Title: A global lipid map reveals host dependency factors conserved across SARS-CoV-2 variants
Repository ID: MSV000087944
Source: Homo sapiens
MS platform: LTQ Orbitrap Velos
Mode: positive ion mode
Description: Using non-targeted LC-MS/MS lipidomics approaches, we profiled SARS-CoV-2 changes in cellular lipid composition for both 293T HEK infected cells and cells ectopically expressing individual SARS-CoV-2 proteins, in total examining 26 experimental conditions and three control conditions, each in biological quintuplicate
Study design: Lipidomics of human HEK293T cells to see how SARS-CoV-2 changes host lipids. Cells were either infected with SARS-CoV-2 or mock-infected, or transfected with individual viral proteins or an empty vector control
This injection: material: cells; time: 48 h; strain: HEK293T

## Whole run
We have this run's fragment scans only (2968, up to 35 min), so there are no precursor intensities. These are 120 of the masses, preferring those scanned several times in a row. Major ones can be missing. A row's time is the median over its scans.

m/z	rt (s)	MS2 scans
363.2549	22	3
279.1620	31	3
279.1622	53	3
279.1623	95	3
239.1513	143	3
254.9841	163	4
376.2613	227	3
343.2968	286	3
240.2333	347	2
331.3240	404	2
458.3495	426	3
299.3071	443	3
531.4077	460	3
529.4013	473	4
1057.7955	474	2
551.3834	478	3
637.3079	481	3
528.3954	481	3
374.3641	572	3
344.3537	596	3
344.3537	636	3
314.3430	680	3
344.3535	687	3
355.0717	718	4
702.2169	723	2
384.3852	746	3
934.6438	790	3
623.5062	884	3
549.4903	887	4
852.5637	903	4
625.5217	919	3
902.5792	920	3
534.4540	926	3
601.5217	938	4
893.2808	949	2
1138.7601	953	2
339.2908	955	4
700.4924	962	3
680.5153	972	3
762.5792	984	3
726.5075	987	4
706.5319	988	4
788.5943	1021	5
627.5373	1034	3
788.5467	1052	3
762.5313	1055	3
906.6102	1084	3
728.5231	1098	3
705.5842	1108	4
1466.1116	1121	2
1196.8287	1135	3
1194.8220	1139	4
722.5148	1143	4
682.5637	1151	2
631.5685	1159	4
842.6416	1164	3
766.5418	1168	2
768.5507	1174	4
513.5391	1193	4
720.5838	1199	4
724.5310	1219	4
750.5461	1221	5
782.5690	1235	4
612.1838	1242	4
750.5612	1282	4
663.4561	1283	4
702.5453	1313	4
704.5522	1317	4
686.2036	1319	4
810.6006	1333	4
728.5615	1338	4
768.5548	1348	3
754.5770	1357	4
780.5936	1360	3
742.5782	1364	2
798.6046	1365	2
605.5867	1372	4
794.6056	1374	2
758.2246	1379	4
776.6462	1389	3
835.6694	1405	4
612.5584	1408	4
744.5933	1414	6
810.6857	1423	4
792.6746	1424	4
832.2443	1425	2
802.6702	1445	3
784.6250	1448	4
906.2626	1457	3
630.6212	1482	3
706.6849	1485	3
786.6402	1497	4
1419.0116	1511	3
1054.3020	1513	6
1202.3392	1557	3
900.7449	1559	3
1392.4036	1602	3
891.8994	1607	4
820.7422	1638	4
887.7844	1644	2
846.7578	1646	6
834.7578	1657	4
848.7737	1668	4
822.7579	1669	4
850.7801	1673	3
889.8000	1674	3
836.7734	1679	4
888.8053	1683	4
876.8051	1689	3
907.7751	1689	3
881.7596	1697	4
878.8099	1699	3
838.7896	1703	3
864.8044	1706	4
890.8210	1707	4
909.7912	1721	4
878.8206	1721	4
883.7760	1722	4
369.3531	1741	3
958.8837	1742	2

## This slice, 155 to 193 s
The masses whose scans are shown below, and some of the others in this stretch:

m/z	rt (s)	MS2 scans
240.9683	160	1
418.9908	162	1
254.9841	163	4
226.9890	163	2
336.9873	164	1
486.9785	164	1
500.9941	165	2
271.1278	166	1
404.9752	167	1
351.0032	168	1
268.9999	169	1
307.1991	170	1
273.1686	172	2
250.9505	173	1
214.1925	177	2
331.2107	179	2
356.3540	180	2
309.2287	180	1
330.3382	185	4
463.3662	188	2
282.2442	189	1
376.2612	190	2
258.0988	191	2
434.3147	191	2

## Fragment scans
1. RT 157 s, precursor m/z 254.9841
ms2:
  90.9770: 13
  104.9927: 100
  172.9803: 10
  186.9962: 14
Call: Likely salt cluster ion: C5H7O6Na4+. Confidence 0.97.

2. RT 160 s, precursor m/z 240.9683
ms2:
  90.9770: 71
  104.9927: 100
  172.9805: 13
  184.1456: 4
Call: Likely salt cluster ion: C4H5O6Na4+. Confidence 0.97.

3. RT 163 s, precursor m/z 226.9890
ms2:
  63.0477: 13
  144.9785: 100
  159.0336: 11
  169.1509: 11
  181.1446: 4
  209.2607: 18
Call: Likely inorganic or metal-containing ion. This scan alone may not settle the call. Confidence 0.78.

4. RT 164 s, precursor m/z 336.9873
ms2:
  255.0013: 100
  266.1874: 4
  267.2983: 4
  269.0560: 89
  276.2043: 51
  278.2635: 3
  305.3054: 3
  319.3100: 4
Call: Likely inorganic or metal-containing ion. This scan alone may not settle the call. Confidence 0.78.

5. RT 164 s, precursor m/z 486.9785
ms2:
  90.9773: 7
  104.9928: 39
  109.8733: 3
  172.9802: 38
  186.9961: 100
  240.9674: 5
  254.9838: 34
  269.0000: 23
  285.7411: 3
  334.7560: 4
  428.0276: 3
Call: Likely salt cluster ion: C10H12O10F3Na6+. Confidence 0.77.

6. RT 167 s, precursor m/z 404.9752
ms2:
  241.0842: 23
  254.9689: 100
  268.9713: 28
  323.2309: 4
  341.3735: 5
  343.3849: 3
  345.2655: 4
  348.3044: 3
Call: Likely salt cluster ion: C8H9O8F3Na5+. This scan alone may not settle the call. Confidence 0.92.

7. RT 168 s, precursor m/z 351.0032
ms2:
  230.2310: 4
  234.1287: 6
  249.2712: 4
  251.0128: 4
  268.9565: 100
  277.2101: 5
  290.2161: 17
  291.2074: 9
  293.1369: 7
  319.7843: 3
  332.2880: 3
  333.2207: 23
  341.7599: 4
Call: Likely salt cluster ion: C8H12O8Na5+. This scan alone may not settle the call. Confidence 0.95.

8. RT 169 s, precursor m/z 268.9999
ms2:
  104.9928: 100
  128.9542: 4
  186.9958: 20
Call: Likely salt cluster ion: C6H9O6Na4+. Confidence 0.97.

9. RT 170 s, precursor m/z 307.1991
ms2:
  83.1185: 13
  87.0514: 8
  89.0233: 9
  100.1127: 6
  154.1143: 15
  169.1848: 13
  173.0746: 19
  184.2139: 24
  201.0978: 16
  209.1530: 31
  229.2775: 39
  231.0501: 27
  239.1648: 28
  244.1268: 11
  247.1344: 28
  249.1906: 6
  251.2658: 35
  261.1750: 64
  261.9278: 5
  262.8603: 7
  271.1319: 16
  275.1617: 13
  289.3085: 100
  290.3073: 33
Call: By mass alone: 100.1127 C6H14N+, 89.0233 C3H5O3+.

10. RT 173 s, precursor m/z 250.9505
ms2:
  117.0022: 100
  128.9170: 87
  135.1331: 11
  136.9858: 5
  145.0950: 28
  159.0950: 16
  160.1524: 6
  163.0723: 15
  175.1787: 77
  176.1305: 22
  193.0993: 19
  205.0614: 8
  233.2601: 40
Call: Ion formula probably C7H2Cl2N4NaO+. This scan alone may not settle the call. Much of the strong signal is not assigned to this ion.

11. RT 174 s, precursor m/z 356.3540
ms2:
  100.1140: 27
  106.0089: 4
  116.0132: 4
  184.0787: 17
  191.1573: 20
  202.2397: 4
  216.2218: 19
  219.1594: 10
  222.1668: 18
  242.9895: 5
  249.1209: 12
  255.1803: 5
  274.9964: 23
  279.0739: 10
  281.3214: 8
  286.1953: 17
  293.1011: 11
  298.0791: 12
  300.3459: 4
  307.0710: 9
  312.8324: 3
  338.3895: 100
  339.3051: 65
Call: Ion formula probably C22H46NO2+. Much of the strong signal is not assigned to this ion.

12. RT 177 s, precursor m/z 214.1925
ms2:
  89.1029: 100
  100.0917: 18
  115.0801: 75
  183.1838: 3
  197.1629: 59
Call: Ion formula probably C11H24N3O+. This scan alone may not settle the call. Much of the strong signal is not assigned to this ion.

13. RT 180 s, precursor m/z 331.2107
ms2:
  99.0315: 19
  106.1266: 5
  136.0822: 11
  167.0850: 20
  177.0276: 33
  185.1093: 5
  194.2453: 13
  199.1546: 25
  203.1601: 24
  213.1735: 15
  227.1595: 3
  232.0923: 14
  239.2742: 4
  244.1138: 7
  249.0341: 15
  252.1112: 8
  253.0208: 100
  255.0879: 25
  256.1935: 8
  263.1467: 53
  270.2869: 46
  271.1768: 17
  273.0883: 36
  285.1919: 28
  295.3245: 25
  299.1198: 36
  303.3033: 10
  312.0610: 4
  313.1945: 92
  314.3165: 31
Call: Ion formula probably C15H32NaO6+. This ion alone may not settle the call. Much of the strong signal is not assigned to this ion.

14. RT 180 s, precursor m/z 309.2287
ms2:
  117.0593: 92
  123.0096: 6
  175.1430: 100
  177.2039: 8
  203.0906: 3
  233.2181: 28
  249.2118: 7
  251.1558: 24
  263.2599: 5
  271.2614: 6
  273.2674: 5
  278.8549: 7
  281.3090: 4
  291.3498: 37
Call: Ion formula probably C15H33O6+. This scan alone may not settle the call. Much of the strong signal is not assigned to this ion.

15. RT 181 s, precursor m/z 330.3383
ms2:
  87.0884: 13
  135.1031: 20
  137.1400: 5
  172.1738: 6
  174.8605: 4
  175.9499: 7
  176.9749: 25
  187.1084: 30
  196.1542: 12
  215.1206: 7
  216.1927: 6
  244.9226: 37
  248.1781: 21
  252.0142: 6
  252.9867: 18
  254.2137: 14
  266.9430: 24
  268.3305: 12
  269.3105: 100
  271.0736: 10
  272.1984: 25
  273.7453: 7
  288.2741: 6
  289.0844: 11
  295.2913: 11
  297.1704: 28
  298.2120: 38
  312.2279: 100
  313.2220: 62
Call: Ion formula probably C20H44NO2+. Much of the strong signal is not assigned to this ion.

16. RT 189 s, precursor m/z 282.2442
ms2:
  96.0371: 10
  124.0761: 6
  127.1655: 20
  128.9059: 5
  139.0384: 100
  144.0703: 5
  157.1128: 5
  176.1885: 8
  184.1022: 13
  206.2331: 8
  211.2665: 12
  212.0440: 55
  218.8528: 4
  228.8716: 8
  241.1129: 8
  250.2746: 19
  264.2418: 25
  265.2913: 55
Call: Ion formula probably C17H32NO2+. This scan alone may not settle the call. Much of the strong signal is not assigned to this ion.

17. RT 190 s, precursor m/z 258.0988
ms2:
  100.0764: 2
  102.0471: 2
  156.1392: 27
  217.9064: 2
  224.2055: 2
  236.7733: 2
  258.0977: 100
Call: By mass alone: 100.0764 C5H10NO+. Formula candidates: C12H20NOS2+ 0.24.

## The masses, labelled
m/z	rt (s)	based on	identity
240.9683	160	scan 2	probably a salt cluster ion
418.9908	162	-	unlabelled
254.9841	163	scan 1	probably a salt cluster ion
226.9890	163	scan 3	probably an inorganic or metal-containing ion
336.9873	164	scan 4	probably an inorganic or metal-containing ion
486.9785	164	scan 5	probably a salt cluster ion
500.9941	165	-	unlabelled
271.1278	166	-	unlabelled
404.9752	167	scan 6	probably a salt cluster ion
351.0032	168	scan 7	probably a salt cluster ion
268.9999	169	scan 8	probably a salt cluster ion
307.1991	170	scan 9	unlabelled
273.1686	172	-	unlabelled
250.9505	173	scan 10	tentatively C7H2Cl2N4NaO+ (the spectrum may be mixed)
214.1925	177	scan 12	tentatively C11H24N3O+ (the spectrum may be mixed)
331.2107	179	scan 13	tentatively C15H32NaO6+ (the spectrum may be mixed)
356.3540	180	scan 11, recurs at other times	tentatively C22H46NO2+ (the spectrum may be mixed) (perhaps background, or a peak's tail)
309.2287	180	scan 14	tentatively C15H33O6+ (the spectrum may be mixed)
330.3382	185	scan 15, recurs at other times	tentatively C20H44NO2+ (the spectrum may be mixed) (perhaps background, or a peak's tail)
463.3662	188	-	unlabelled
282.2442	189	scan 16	tentatively C17H32NO2+ (the spectrum may be mixed)
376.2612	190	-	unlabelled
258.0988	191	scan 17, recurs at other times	unlabelled (perhaps background, or a peak's tail)
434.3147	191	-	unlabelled